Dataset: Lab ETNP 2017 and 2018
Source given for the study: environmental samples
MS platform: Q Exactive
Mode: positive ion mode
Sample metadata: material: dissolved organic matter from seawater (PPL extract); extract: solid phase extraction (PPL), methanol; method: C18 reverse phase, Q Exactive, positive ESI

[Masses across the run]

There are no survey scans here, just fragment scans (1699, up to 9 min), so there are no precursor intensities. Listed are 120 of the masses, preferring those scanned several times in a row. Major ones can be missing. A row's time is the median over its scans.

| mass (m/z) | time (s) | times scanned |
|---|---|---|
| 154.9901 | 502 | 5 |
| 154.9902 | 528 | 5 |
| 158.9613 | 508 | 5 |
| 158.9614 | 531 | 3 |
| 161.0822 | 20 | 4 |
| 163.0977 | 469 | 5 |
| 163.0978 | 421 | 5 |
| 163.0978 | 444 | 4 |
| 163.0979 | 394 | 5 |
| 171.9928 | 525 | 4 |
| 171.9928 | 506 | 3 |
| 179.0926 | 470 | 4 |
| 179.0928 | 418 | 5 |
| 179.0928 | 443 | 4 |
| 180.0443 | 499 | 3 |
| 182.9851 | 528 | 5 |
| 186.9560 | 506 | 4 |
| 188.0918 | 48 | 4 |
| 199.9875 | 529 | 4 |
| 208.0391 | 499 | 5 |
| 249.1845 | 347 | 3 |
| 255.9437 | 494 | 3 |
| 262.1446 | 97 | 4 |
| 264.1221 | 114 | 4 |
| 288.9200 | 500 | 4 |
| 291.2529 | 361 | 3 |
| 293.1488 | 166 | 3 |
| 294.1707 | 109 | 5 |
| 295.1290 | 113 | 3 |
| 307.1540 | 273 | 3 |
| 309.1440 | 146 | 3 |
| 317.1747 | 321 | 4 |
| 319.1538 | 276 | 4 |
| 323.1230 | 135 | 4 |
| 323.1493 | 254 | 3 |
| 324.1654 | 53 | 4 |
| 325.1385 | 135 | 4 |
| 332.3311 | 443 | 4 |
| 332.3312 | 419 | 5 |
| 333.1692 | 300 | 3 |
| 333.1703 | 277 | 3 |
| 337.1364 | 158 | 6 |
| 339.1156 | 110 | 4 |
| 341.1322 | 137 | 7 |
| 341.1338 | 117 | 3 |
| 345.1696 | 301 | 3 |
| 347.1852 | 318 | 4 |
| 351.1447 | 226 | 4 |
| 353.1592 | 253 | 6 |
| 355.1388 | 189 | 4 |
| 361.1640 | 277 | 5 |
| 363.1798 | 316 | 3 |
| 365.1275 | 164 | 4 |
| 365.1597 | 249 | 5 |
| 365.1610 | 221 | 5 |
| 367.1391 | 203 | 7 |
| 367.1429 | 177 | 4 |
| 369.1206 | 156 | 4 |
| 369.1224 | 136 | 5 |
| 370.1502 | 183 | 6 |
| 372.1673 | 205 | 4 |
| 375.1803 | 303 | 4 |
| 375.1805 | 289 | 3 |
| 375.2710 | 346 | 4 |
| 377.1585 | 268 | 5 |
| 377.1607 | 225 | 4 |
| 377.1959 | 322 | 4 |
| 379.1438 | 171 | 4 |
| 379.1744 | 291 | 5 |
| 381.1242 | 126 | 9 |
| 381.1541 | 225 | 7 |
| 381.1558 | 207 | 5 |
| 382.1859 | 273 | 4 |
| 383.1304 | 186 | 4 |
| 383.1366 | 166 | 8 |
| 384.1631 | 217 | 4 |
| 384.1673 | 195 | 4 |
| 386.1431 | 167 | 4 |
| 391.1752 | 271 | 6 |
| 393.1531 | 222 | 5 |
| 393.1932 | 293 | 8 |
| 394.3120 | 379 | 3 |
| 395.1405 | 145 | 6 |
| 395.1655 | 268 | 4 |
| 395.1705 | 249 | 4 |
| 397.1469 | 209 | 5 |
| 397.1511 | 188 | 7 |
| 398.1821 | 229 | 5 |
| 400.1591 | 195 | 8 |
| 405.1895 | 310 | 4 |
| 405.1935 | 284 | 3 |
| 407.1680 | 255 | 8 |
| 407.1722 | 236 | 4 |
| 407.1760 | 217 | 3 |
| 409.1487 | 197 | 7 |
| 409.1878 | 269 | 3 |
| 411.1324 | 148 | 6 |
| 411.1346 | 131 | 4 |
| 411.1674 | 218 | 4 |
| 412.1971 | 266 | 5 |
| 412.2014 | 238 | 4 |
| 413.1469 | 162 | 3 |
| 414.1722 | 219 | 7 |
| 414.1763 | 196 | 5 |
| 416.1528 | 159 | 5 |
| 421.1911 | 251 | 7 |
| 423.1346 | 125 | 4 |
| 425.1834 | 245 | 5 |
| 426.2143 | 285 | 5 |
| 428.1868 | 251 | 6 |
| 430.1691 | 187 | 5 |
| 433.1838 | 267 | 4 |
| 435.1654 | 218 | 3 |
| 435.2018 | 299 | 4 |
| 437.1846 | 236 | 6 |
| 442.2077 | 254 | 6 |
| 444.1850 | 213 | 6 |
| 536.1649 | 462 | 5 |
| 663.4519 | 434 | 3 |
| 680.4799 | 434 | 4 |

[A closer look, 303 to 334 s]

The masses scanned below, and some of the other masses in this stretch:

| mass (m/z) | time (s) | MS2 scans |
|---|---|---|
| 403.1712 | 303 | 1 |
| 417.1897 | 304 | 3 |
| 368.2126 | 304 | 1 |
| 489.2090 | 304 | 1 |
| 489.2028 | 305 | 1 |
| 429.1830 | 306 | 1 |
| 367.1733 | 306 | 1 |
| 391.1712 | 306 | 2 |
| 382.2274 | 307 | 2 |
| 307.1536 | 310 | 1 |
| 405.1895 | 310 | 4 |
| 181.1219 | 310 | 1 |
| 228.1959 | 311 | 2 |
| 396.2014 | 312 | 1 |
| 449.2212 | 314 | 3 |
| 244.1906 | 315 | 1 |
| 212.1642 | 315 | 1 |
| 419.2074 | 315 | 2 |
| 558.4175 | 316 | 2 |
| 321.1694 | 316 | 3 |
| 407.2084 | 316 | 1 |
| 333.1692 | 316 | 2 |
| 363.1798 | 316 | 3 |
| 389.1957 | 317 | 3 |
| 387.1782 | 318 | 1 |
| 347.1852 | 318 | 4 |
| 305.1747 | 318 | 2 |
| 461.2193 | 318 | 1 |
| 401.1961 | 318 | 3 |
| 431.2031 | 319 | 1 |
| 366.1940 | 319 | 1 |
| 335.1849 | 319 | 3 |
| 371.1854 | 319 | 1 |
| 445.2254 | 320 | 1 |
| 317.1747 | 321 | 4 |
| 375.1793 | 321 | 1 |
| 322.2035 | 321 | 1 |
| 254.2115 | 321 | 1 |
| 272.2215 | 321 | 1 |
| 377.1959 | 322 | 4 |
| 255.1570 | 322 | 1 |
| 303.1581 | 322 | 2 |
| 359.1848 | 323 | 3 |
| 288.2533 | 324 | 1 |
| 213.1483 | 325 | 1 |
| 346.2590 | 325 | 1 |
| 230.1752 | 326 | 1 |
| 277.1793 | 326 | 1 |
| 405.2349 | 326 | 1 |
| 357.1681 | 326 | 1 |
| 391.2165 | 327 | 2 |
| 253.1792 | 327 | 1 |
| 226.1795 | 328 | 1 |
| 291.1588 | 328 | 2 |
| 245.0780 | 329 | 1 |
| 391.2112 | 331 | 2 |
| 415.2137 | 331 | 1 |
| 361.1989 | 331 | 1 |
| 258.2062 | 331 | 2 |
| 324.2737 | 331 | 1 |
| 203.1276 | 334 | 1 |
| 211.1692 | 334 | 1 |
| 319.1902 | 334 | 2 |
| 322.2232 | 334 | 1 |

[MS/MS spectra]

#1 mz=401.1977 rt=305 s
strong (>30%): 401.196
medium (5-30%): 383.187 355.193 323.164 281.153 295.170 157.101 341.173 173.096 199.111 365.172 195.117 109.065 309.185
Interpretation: Tentative composition C23H29O6+. Possibly formed in the source.
Fragment ions:
- 109.065 C7H9O+
- 157.101 C12H13+
- 173.096 C12H13O+
- 195.117 C15H15+
- 199.111 C14H15O+
- 281.153 C19H21O2+ (loss of C4H8O4)
- 295.170 C20H23O2+ (loss of C3H6O4)
- 309.185 C21H25O2+ (loss of C2H4O4)
- 323.164 C21H23O3+ (loss of C2H6O3)
- 383.187 C23H27O5+ (loss of H2O)
- 401.196 precursor

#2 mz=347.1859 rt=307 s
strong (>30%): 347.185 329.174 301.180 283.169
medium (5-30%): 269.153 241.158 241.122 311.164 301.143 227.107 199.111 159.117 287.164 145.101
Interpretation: The ion is C20H27O5+.
Fragment ions:
- 145.101 C11H13+
- 159.117 C12H15+ (loss of C8H12O5)
- 199.111 C14H15O+ (loss of C6H12O4)
- 227.107 C15H15O2+ (loss of C5H12O3)
- 241.122 C16H17O2+ (loss of C4H10O3)
- 241.158 C17H21O+ (loss of C3H6O4)
- 269.153 C18H21O2+ (loss of C2H6O3)
- 283.169 C19H23O2+ (loss of CH2O2 + H2O)
- 287.164 C18H23O3+ (loss of C2H4O2)
- 301.143 C18H21O4+ (loss of C2H6O)
- 301.180 C19H25O3+ (loss of CH2O2)
- 311.164 C20H23O3+ (loss of 2 H2O)
- 329.174 C20H25O4+ (loss of H2O)
- 347.185 precursor

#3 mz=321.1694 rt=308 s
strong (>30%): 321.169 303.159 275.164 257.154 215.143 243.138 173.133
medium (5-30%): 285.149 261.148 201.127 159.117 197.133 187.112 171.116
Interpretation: C18H25O5+; most likely C18H24O5 as [M+H]+. No structure assigned.
Fragment ions:
- 159.117 C12H15+ (loss of C6H10O5)
- 171.116 C13H15+ (loss of C5H10O5)
- 173.133 C13H17+ (loss of C5H8O5)
- 187.112 C13H15O+ (loss of C5H10O4)
- 197.133 C15H17+ (loss of C3H8O5)
- 201.127 C14H17O+ (loss of C4H8O4)
- 215.143 C15H19O+ (loss of C3H6O4)
- 243.138 C16H19O2+ (loss of C2H6O3)
- 257.154 C17H21O2+ (loss of CH2O2 + H2O)
- 261.148 C16H21O3+ (loss of C2H4O2)
- 275.164 C17H23O3+ (loss of CH2O2)
- 285.149 C18H21O3+ (loss of 2 H2O)
- 303.159 C18H23O4+ (loss of H2O)
- 321.169 precursor

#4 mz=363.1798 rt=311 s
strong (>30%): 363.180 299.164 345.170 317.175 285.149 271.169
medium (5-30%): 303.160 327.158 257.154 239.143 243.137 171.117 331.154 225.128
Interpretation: C20H27O6+; most likely C20H26O6 as [M+H]+. No structure assigned.
Fragment ions:
- 171.117 C13H15+ (loss of C7H12O6)
- 225.128 C16H17O+ (loss of C4H10O5)
- 239.143 C17H19O+ (loss of C3H8O5)
- 243.137 C16H19O2+ (loss of C4H8O4)
- 257.154 C17H21O2+ (loss of C3H6O4)
- 271.169 C18H23O2+ (loss of C2H4O4)
- 285.149 C18H21O3+ (loss of C2H6O3)
- 299.164 C19H23O3+ (loss of CH2O2 + H2O)
- 303.160 C18H23O4+ (loss of C2H4O2)
- 317.175 C19H25O4+ (loss of CH2O2)
- 327.158 C20H23O4+ (loss of 2 H2O)
- 331.154 C19H23O5+ (loss of CH4O)
- 345.170 C20H25O5+ (loss of H2O)
- 363.180 precursor

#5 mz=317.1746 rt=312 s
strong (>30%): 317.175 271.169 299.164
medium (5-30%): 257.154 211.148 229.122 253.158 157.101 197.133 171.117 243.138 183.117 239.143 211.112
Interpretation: The ion is C19H25O4+.
Fragment ions:
- 157.101 C12H13+ (loss of C7H12O4)
- 171.117 C13H15+ (loss of C6H10O4)
- 183.117 C14H15+ (loss of C5H10O4)
- 197.133 C15H17+ (loss of C4H8O4)
- 211.112 C15H15O+ (loss of C4H10O3)
- 211.148 C16H19+ (loss of C3H6O4)
- 229.122 C15H17O2+ (loss of C4H8O2)
- 239.143 C17H19O+ (loss of C2H6O3)
- 243.138 C16H19O2+ (loss of C3H6O2)
- 253.158 C18H21O+ (loss of CH2O2 + H2O)
- 257.154 C17H21O2+ (loss of C2H4O2)
- 271.169 C18H23O2+ (loss of CH2O2)
- 299.164 C19H23O3+ (loss of H2O)
- 317.175 precursor

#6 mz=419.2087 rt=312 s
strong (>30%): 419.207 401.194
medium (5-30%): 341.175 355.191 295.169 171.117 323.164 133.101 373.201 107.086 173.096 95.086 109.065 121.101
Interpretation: Tentative composition C23H31O7+. A better scan would help confirm this.
Fragment ions:
- 95.086 C7H11+
- 107.086 C8H11+
- 109.065 C7H9O+
- 121.101 C9H13+
- 133.101 C10H13+
- 171.117 C13H15+
- 173.096 C12H13O+
- 295.169 C20H23O2+ (loss of C3H8O5)
- 323.164 C21H23O3+
- 341.175 C21H25O4+ (loss of C2H6O3)
- 355.191 C22H27O4+ (loss of CH2O2 + H2O)
- 373.201 C22H29O5+ (loss of CH2O2)
- 401.194 C23H29O6+ (loss of H2O)
- 419.207 precursor

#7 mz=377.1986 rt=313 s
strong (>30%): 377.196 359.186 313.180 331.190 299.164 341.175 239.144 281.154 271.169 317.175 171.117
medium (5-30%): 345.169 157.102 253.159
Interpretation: C21H29O6+; most likely C21H28O6 as [M+H]+. No structure assigned.
Fragment ions:
- 157.102 C12H13+
- 171.117 C13H15+
- 253.159 C18H21O+ (loss of C3H8O5)
- 271.169 C18H23O2+ (loss of C3H6O4)
- 281.154 C19H21O2+
- 299.164 C19H23O3+ (loss of C2H6O3)
- 313.180 C20H25O3+ (loss of CH2O2 + H2O)
- 317.175 C19H25O4+ (loss of C2H4O2)
- 331.190 C20H27O4+ (loss of CH2O2)
- 341.175 C21H25O4+ (loss of 2 H2O)
- 345.169 C20H25O5+ (loss of CH4O)
- 359.186 C21H27O5+ (loss of H2O)
- 377.196 precursor

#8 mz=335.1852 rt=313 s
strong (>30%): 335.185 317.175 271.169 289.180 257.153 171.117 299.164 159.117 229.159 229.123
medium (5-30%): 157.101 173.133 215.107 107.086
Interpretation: The ion is C19H27O5+.
Fragment ions:
- 107.086 C8H11+
- 157.101 C12H13+ (loss of C7H14O5)
- 159.117 C12H15+ (loss of C7H12O5)
- 171.117 C13H15+ (loss of C6H12O5)
- 173.133 C13H17+ (loss of C6H10O5)
- 215.107 C14H15O2+ (loss of C5H12O3)
- 229.123 C15H17O2+ (loss of C4H10O3)
- 229.159 C16H21O+ (loss of C3H6O4)
- 257.153 C17H21O2+ (loss of C2H6O3)
- 271.169 C18H23O2+ (loss of CH2O2 + H2O)
- 289.180 C18H25O3+ (loss of CH2O2)
- 299.164 C19H23O3+ (loss of 2 H2O)
- 317.175 C19H25O4+ (loss of H2O)
- 335.185 precursor

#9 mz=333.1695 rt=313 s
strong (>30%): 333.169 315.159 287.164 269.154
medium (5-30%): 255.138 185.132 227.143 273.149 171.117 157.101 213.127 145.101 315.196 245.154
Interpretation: The ion is C19H25O5+.
Fragment ions:
- 145.101 C11H13+ (loss of C8H12O5)
- 157.101 C12H13+ (loss of C7H12O5)
- 171.117 C13H15+ (loss of C6H10O5)
- 185.132 C14H17+ (loss of C5H8O5)
- 213.127 C15H17O+ (loss of C4H8O4)
- 227.143 C16H19O+ (loss of C3H6O4)
- 245.154 C16H21O2+ (loss of C3H4O3)
- 255.138 C17H19O2+ (loss of C2H6O3)
- 269.154 C18H21O2+ (loss of CH2O2 + H2O)
- 273.149 C17H21O3+ (loss of C2H4O2)
- 287.164 C18H23O3+ (loss of CH2O2)
- 315.159 C19H23O4+ (loss of H2O)
- 333.169 precursor

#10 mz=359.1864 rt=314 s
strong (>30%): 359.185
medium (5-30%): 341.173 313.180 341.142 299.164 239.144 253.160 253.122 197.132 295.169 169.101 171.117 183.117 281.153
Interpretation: Elutes with scan 7, and the two masses fit one molecule, C21H28O6, as [M+H]+ there and [M+H-H2O]+ here. The ion is then C21H27O5+.
Ranked candidates for C21H26O5 [M+H]+:
- prednisone, CC12C=CC(=O)C=C1CCC1C2C(=O)CC2(C)C1CCC2(O)C(=O)CO 0.24
- not listed 0.76
Fragment ions:
- 169.101 C13H13+ (loss of C8H14O5)
- 171.117 C13H15+ (loss of C8H12O5)
- 183.117 C14H15+ (loss of C7H12O5)
- 197.132 C15H17+ (loss of C6H10O5)
- 239.144 C17H19O+ (loss of C4H8O4)
- 253.122 C17H17O2+ (loss of C4H10O3)
- 253.160 C18H21O+ (loss of C3H6O4)
- 281.153 C19H21O2+ (loss of C2H6O3)
- 295.169 C20H23O2+ (loss of CH2O2 + H2O)
- 299.164 C19H23O3+ (loss of C2H4O2)
- 313.180 C20H25O3+ (loss of CH2O2)
- 341.173 C21H25O4+ (loss of H2O)
- 359.185 precursor

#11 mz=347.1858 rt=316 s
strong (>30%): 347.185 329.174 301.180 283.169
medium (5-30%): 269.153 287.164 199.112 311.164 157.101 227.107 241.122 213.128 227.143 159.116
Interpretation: The ion is C20H27O5+.
Fragment ions:
- 157.101 C12H13+ (loss of C8H14O5)
- 159.116 C12H15+ (loss of C8H12O5)
- 199.112 C14H15O+ (loss of C6H12O4)
- 213.128 C15H17O+ (loss of C5H10O4)
- 227.107 C15H15O2+ (loss of C5H12O3)
- 227.143 C16H19O+ (loss of C4H8O4)
- 241.122 C16H17O2+ (loss of C4H10O3)
- 269.153 C18H21O2+ (loss of C2H6O3)
- 283.169 C19H23O2+ (loss of CH2O2 + H2O)
- 287.164 C18H23O3+ (loss of C2H4O2)
- 301.180 C19H25O3+ (loss of CH2O2)
- 311.164 C20H23O3+ (loss of 2 H2O)
- 329.174 C20H25O4+ (loss of H2O)
- 347.185 precursor

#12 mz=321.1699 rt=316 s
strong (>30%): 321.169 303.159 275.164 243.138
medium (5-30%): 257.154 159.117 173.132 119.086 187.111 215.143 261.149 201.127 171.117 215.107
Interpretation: C18H25O5+; most likely C18H24O5 as [M+H]+. No structure assigned.
Fragment ions:
- 119.086 C9H11+
- 159.117 C12H15+ (loss of C6H10O5)
- 171.117 C13H15+ (loss of C5H10O5)
- 173.132 C13H17+ (loss of C5H8O5)
- 187.111 C13H15O+ (loss of C5H10O4)
- 201.127 C14H17O+ (loss of C4H8O4)
- 215.107 C14H15O2+ (loss of C4H10O3)
- 215.143 C15H19O+ (loss of C3H6O4)
- 243.138 C16H19O2+ (loss of C2H6O3)
- 257.154 C17H21O2+ (loss of CH2O2 + H2O)
- 261.149 C16H21O3+ (loss of C2H4O2)
- 275.164 C17H23O3+ (loss of CH2O2)
- 303.159 C18H23O4+ (loss of H2O)
- 321.169 precursor

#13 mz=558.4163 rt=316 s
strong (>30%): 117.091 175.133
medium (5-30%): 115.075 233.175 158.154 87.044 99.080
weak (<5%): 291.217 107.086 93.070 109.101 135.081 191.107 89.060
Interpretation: Tentative formulas, best first: C34H56NO5+, score 0.77. If C34H56NO5+: fragment formulas: 291.217 C15H31O5+, 233.175 C12H25O4+, 175.133 C9H19O3+, 158.154 C9H20NO+, 117.091 C6H13O2+, 115.075 C6H11O2+, 107.086 C8H11+, 99.080 C6H11O+, 93.070 C7H9+, 87.044 C4H7O2+. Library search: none.

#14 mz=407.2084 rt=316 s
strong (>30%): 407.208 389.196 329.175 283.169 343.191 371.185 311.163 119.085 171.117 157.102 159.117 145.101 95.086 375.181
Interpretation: Tentative composition C22H31O7+. A better scan would help confirm this.
Fragment ions:
- 95.086 C7H11+
- 119.085 C9H11+
- 145.101 C11H13+
- 157.102 C12H13+
- 159.117 C12H15+
- 171.117 C13H15+
- 283.169 C19H23O2+ (loss of C3H8O5)
- 311.163 C20H23O3+
- 329.175 C20H25O4+ (loss of C2H6O3)
- 343.191 C21H27O4+ (loss of CH2O2 + H2O)
- 371.185 C22H27O5+ (loss of 2 H2O)
- 375.181 C21H27O6+ (loss of CH4O)
- 389.196 C22H29O6+ (loss of H2O)
- 407.208 precursor

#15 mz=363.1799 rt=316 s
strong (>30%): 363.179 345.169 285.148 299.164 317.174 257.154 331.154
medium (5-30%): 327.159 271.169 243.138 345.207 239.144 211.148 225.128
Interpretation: C20H27O6+; most likely C20H26O6 as [M+H]+. No structure assigned.
Fragment ions:
- 211.148 C16H19+ (loss of C4H8O6)
- 225.128 C16H17O+ (loss of C4H10O5)
- 239.144 C17H19O+ (loss of C3H8O5)
- 243.138 C16H19O2+ (loss of C4H8O4)
- 257.154 C17H21O2+ (loss of C3H6O4)
- 271.169 C18H23O2+ (loss of C2H4O4)
- 285.148 C18H21O3+ (loss of C2H6O3)
- 299.164 C19H23O3+ (loss of CH2O2 + H2O)
- 317.174 C19H25O4+ (loss of CH2O2)
- 327.159 C20H23O4+ (loss of 2 H2O)
- 331.154 C19H23O5+ (loss of CH4O)
- 345.169 C20H25O5+ (loss of H2O)
- 363.179 precursor

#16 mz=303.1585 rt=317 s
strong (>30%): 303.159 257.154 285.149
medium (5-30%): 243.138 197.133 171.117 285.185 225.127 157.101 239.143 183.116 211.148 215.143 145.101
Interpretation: The ion is C18H23O4+.
Fragment ions:
- 145.101 C11H13+ (loss of C7H10O4)
- 157.101 C12H13+ (loss of C6H10O4)
- 171.117 C13H15+ (loss of C5H8O4)
- 183.116 C14H15+ (loss of C4H8O4)
- 197.133 C15H17+ (loss of C3H6O4)
- 211.148 C16H19+ (loss of C2H4O4)
- 215.143 C15H19O+ (loss of C3H4O3)
- 225.127 C16H17O+ (loss of C2H6O3)
- 239.143 C17H19O+ (loss of CH2O2 + H2O)
- 243.138 C16H19O2+ (loss of C2H4O2)
- 257.154 C17H21O2+ (loss of CH2O2)
- 285.149 C18H21O3+ (loss of H2O)
- 303.159 precursor

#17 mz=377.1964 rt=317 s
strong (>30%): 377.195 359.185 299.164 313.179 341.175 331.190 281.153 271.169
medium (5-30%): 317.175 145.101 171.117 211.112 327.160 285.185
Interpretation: C21H29O6+; most likely C21H28O6 as [M+H]+. No structure assigned.
Fragment ions:
- 145.101 C11H13+
- 171.117 C13H15+
- 211.112 C15H15O+ (loss of C6H14O5)
- 271.169 C18H23O2+ (loss of C3H6O4)
- 281.153 C19H21O2+
- 285.185 C19H25O2+ (loss of C2H4O4)
- 299.164 C19H23O3+ (loss of C2H6O3)
- 313.179 C20H25O3+ (loss of CH2O2 + H2O)
- 317.175 C19H25O4+ (loss of C2H4O2)
- 327.160 C20H23O4+
- 331.190 C20H27O4+ (loss of CH2O2)
- 341.175 C21H25O4+ (loss of 2 H2O)
- 359.185 C21H27O5+ (loss of H2O)
- 377.195 precursor

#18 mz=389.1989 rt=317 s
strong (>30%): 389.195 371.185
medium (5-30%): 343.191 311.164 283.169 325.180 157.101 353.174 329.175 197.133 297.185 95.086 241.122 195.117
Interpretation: Likely calcium adduct ion: CaC18H36NO3Cl+.

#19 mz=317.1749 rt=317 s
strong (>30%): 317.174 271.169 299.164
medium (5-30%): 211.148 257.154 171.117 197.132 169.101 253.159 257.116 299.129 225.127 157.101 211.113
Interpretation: The ion is C19H25O4+.
Fragment ions:
- 157.101 C12H13+ (loss of C7H12O4)
- 169.101 C13H13+ (loss of C6H12O4)
- 171.117 C13H15+ (loss of C6H10O4)
- 197.132 C15H17+ (loss of C4H8O4)
- 211.113 C15H15O+ (loss of C4H10O3)
- 211.148 C16H19+ (loss of C3H6O4)
- 225.127 C16H17O+ (loss of C3H8O3)
- 253.159 C18H21O+ (loss of CH2O2 + H2O)
- 257.116 C16H17O3+ (loss of C3H8O)
- 257.154 C17H21O2+ (loss of C2H4O2)
- 271.169 C18H23O2+ (loss of CH2O2)
- 299.164 C19H23O3+ (loss of H2O)
- 317.174 precursor

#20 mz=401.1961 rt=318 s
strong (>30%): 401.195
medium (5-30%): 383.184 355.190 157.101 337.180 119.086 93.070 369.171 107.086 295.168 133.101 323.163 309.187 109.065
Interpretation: C23H29O6+; most likely C23H28O6 as [M+H]+. No structure assigned.
Ranked candidates for C23H28O6 [M+H]+:
- CC12CCC(=O)C=C1CC(C(=O)O)C1C3CCC4(CCC(=O)O4)C3(C)CC3OC312 0.31
- CC12CC3OC34C(C3CC5(CC(=O)CCC54C)OC3=O)C1CCC21CCC(=O)O1 0.06
- CC12CCC(=O)C=C1CC(C(=O)O)C1C2C(=O)CC2(C)C1CCC21CCC(=O)O1 0.05
- CC12CCC(=O)C=C1C(O)C1C(=O)OC23CCC2(C)C(CCC24CCC(=O)O4)C13 0.04
- not listed 0.54
Fragment ions:
- 93.070 C7H9+
- 107.086 C8H11+
- 109.065 C7H9O+
- 119.086 C9H11+
- 133.101 C10H13+
- 157.101 C12H13+
- 295.168 C20H23O2+ (loss of C3H6O4)
- 309.187 C21H25O2+ (loss of C2H4O4)
- 323.163 C21H23O3+ (loss of C2H6O3)
- 337.180 C22H25O3+ (loss of CH2O2 + H2O)
- 355.190 C22H27O4+ (loss of CH2O2)
- 369.171 C22H25O5+ (loss of CH4O)
- 383.184 C23H27O5+ (loss of H2O)
- 401.195 precursor

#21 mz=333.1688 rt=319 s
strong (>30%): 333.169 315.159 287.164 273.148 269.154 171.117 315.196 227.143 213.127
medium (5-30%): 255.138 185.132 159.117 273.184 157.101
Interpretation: The ion is C19H25O5+.
Fragment ions:
- 157.101 C12H13+ (loss of C7H12O5)
- 159.117 C12H15+ (loss of C7H10O5)
- 171.117 C13H15+ (loss of C6H10O5)
- 185.132 C14H17+ (loss of C5H8O5)
- 213.127 C15H17O+ (loss of C4H8O4)
- 227.143 C16H19O+ (loss of C3H6O4)
- 255.138 C17H19O2+ (loss of C2H6O3)
- 269.154 C18H21O2+ (loss of CH2O2 + H2O)
- 273.148 C17H21O3+ (loss of C2H4O2)
- 287.164 C18H23O3+ (loss of CH2O2)
- 315.159 C19H23O4+ (loss of H2O)
- 333.169 precursor

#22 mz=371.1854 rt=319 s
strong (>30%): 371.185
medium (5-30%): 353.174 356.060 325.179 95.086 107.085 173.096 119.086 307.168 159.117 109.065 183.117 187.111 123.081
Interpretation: The ion is C22H27O5+.
Fragment ions:
- 95.086 C7H11+
- 107.085 C8H11+
- 109.065 C7H9O+
- 119.086 C9H11+
- 123.081 C8H11O+
- 159.117 C12H15+
- 173.096 C12H13O+ (loss of C10H14O4)
- 183.117 C14H15+ (loss of C8H12O5)
- 187.111 C13H15O+ (loss of C9H12O4)
- 307.168 C21H23O2+ (loss of CH2O2 + H2O)
- 325.179 C21H25O3+ (loss of CH2O2)
- 353.174 C22H25O4+ (loss of H2O)
- 371.185 precursor

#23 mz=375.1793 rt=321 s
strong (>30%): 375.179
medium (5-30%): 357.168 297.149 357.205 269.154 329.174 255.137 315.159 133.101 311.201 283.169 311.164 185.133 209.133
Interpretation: The ion is C21H27O6+.
Fragment ions:
- 133.101 C10H13+
- 185.133 C14H17+ (loss of C7H10O6)
- 209.133 C16H17+ (loss of C5H10O6)
- 255.137 C17H19O2+ (loss of C4H8O4)
- 269.154 C18H21O2+ (loss of C3H6O4)
- 283.169 C19H23O2+ (loss of C2H4O4)
- 297.149 C19H21O3+ (loss of C2H6O3)
- 311.164 C20H23O3+ (loss of CH2O2 + H2O)
- 315.159 C19H23O4+ (loss of C2H4O2)
- 329.174 C20H25O4+ (loss of CH2O2)
- 357.168 C21H25O5+ (loss of H2O)
- 375.179 precursor

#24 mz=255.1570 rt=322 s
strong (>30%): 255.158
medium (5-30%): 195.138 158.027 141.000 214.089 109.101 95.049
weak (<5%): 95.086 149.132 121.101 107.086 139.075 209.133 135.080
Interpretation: C14H23O4+; most likely C14H22O4 as [M+H]+. No structure assigned.
Fragment ions:
- 95.049 C6H7O+ (loss of C8H16O3)
- 95.086 C7H11+ (loss of C7H12O4)
- 107.086 C8H11+ (loss of C6H12O4)
- 109.101 C8H13+ (loss of C6H10O4)
- 121.101 C9H13+ (loss of C5H10O4)
- 135.080 C9H11O+ (loss of C5H12O3)
- 139.075 C8H11O2+ (loss of C6H12O2)
- 149.132 C11H17+ (loss of C3H6O4)
- 195.138 C12H19O2+ (loss of C2H4O2)
- 255.158 precursor

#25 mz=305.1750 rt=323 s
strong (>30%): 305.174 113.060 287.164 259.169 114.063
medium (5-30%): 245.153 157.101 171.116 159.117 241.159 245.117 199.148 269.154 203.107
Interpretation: The ion is C18H25O4+.
Fragment ions:
- 113.060 C6H9O2+ (loss of C12H16O2)
- 157.101 C12H13+ (loss of C6H12O4)
- 159.117 C12H15+ (loss of C6H10O4)
- 171.116 C13H15+ (loss of C5H10O4)
- 199.148 C15H19+ (loss of C3H6O4)
- 203.107 C13H15O2+ (loss of C5H10O2)
- 241.159 C17H21O+ (loss of CH2O2 + H2O)
- 245.117 C15H17O3+ (loss of C3H8O)
- 245.153 C16H21O2+ (loss of C2H4O2)
- 259.169 C17H23O2+ (loss of CH2O2)
- 269.154 C18H21O2+ (loss of 2 H2O)
- 287.164 C18H23O3+ (loss of H2O)
- 305.174 precursor

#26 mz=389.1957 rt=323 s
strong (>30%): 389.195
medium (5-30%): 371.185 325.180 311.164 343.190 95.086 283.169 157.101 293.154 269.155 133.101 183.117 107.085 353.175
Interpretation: The ion is C22H29O6+.
Fragment ions:
- 95.086 C7H11+
- 107.085 C8H11+
- 133.101 C10H13+
- 157.101 C12H13+
- 183.117 C14H15+
- 269.155 C18H21O2+ (loss of C4H8O4)
- 283.169 C19H23O2+ (loss of C3H6O4)
- 293.154 C20H21O2+
- 311.164 C20H23O3+ (loss of C2H6O3)
- 325.180 C21H25O3+ (loss of CH2O2 + H2O)
- 343.190 C21H27O4+ (loss of CH2O2)
- 353.175 C22H25O4+ (loss of 2 H2O)
- 371.185 C22H27O5+ (loss of H2O)
- 389.195 precursor

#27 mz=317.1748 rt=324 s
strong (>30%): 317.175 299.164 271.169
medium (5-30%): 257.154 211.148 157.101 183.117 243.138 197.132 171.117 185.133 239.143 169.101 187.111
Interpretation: The ion is C19H25O4+.
Fragment ions:
- 157.101 C12H13+ (loss of C7H12O4)
- 169.101 C13H13+ (loss of C6H12O4)
- 171.117 C13H15+ (loss of C6H10O4)
- 183.117 C14H15+ (loss of C5H10O4)
- 185.133 C14H17+ (loss of C5H8O4)
- 187.111 C13H15O+ (loss of C6H10O3)
- 197.132 C15H17+ (loss of C4H8O4)
- 211.148 C16H19+ (loss of C3H6O4)
- 239.143 C17H19O+ (loss of C2H6O3)
- 243.138 C16H19O2+ (loss of C3H6O2)
- 257.154 C17H21O2+ (loss of C2H4O2)
- 271.169 C18H23O2+ (loss of CH2O2)
- 299.164 C19H23O3+ (loss of H2O)
- 317.175 precursor

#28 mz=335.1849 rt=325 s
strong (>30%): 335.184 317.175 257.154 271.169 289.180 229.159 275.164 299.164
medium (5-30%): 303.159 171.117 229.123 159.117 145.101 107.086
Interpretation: The ion is C19H27O5+.
Fragment ions:
- 107.086 C8H11+
- 145.101 C11H13+ (loss of C8H14O5)
- 159.117 C12H15+ (loss of C7H12O5)
- 171.117 C13H15+ (loss of C6H12O5)
- 229.123 C15H17O2+ (loss of C4H10O3)
- 229.159 C16H21O+ (loss of C3H6O4)
- 257.154 C17H21O2+ (loss of C2H6O3)
- 271.169 C18H23O2+ (loss of CH2O2 + H2O)
- 275.164 C17H23O3+ (loss of C2H4O2)
- 289.180 C18H25O3+ (loss of CH2O2)
- 299.164 C19H23O3+ (loss of 2 H2O)
- 303.159 C18H23O4+ (loss of CH4O)
- 317.175 C19H25O4+ (loss of H2O)
- 335.184 precursor

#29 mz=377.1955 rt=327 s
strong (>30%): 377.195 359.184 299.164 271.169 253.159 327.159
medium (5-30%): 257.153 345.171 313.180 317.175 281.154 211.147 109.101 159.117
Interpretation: C21H29O6+; most likely C21H28O6 as [M+H]+. No structure assigned.
Fragment ions:
- 109.101 C8H13+
- 159.117 C12H15+
- 211.147 C16H19+ (loss of C5H10O6)
- 253.159 C18H21O+ (loss of C3H8O5)
- 257.153 C17H21O2+ (loss of C4H8O4)
- 271.169 C18H23O2+ (loss of C3H6O4)
- 281.154 C19H21O2+
- 299.164 C19H23O3+ (loss of C2H6O3)
- 313.180 C20H25O3+ (loss of CH2O2 + H2O)
- 317.175 C19H25O4+ (loss of C2H4O2)
- 327.159 C20H23O4+
- 345.171 C20H25O5+ (loss of CH4O)
- 359.184 C21H27O5+ (loss of H2O)
- 377.195 precursor

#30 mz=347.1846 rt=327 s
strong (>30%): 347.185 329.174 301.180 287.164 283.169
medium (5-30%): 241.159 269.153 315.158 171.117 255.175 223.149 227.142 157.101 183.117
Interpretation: The ion is C20H27O5+.
Fragment ions:
- 157.101 C12H13+ (loss of C8H14O5)
- 171.117 C13H15+ (loss of C7H12O5)
- 183.117 C14H15+ (loss of C6H12O5)
- 223.149 C17H19+ (loss of C3H8O5)
- 227.142 C16H19O+ (loss of C4H8O4)
- 241.159 C17H21O+ (loss of C3H6O4)
- 255.175 C18H23O+ (loss of C2H4O4)
- 269.153 C18H21O2+ (loss of C2H6O3)
- 283.169 C19H23O2+ (loss of CH2O2 + H2O)
- 287.164 C18H23O3+ (loss of C2H4O2)
- 301.180 C19H25O3+ (loss of CH2O2)
- 315.158 C19H23O4+ (loss of CH4O)
- 329.174 C20H25O4+ (loss of H2O)
- 347.185 precursor

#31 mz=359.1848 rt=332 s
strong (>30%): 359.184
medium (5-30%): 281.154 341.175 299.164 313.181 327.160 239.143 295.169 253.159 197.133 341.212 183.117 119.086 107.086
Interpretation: This mass peaks at the same time as that of scan 7, and the two masses fit one molecule, C21H28O6, as [M+H]+ there and [M+H-H2O]+ here. So this ion is probably C21H27O5+.
Fragment ions:
- 107.086 C8H11+
- 119.086 C9H11+
- 183.117 C14H15+ (loss of C7H12O5)
- 197.133 C15H17+ (loss of C6H10O5)
- 239.143 C17H19O+ (loss of C4H8O4)
- 253.159 C18H21O+ (loss of C3H6O4)
- 281.154 C19H21O2+ (loss of C2H6O3)
- 295.169 C20H23O2+ (loss of CH2O2 + H2O)
- 299.164 C19H23O3+ (loss of C2H4O2)
- 313.181 C20H25O3+ (loss of CH2O2)
- 327.160 C20H23O4+ (loss of CH4O)
- 341.175 C21H25O4+ (loss of H2O)
- 359.184 precursor

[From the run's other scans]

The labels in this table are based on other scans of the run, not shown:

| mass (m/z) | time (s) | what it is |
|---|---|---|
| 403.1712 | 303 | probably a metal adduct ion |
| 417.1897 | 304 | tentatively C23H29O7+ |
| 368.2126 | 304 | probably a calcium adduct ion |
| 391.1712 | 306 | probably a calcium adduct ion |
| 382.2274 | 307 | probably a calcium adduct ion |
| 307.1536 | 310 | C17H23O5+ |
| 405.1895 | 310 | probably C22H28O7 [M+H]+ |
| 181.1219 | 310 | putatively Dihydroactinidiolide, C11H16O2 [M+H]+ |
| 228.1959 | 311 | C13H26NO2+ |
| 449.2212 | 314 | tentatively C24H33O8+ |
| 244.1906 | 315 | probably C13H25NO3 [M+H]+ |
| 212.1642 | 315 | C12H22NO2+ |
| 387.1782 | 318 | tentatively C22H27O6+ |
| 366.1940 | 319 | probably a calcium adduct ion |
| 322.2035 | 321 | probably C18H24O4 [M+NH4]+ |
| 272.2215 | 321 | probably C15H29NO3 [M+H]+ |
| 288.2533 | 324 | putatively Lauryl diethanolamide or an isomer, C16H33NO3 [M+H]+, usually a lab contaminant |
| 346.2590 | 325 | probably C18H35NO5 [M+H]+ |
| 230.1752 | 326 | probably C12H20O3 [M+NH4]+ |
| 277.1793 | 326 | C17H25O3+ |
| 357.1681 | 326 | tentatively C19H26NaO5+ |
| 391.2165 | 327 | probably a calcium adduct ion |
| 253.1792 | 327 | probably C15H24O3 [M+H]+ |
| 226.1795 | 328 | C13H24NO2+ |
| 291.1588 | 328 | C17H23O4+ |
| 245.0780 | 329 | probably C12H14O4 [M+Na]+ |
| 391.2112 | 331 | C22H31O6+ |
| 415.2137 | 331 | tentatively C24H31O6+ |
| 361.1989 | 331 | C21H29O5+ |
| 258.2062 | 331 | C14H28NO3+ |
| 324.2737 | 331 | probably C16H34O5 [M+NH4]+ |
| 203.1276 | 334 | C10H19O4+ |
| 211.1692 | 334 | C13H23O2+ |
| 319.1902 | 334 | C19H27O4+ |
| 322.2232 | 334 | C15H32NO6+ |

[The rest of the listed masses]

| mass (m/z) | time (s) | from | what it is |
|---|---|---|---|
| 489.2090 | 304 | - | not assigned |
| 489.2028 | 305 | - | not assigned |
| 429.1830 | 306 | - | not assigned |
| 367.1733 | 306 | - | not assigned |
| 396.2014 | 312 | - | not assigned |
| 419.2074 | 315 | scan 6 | tentatively C23H31O7+ |
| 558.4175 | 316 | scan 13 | not assigned |
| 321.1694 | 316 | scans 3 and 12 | probably C18H24O5 [M+H]+ |
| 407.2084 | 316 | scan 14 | tentatively C22H31O7+ |
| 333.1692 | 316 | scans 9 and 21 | C19H25O5+ |
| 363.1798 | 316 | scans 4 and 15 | probably C20H26O6 [M+H]+ |
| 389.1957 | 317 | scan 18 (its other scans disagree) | probably a calcium adduct ion |
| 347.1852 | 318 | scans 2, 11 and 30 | C20H27O5+ |
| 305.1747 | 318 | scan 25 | C18H25O4+ |
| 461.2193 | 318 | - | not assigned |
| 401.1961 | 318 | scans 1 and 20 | probably C23H28O6 [M+H]+ |
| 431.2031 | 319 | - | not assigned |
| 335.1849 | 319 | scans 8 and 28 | C19H27O5+ |
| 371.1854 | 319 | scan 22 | C22H27O5+ |
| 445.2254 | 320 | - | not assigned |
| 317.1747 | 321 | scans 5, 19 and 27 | C19H25O4+ |
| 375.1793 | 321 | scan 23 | C21H27O6+ |
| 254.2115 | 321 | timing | probably [M+H-H2O]+ of the molecule that gives 272.2215 (C15H29NO3) |
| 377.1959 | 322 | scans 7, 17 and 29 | probably C21H28O6 [M+H]+ |
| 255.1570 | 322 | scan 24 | probably C14H22O4 [M+H]+ |
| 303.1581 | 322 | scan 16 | C18H23O4+ |
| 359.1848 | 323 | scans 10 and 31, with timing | probably [M+H-H2O]+ of the molecule that gives 377.1959 (C21H28O6) |
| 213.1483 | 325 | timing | probably [M+H]+ of the molecule that gives 230.1752 (C12H20O3) |
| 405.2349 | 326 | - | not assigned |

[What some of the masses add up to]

- At 321 s, 2 masses probably come from one molecule, C15H29NO3: 272.2215 [M+H]+ and 254.2115 [M+H-H2O]+.
- At 322 s, 2 masses probably come from one molecule, C21H28O6: 377.1959 [M+H]+ and 359.1848 [M+H-H2O]+.
- At 326 s, 2 masses probably come from one molecule, C12H20O3: 230.1752 [M+NH4]+ and 213.1483 [M+H]+.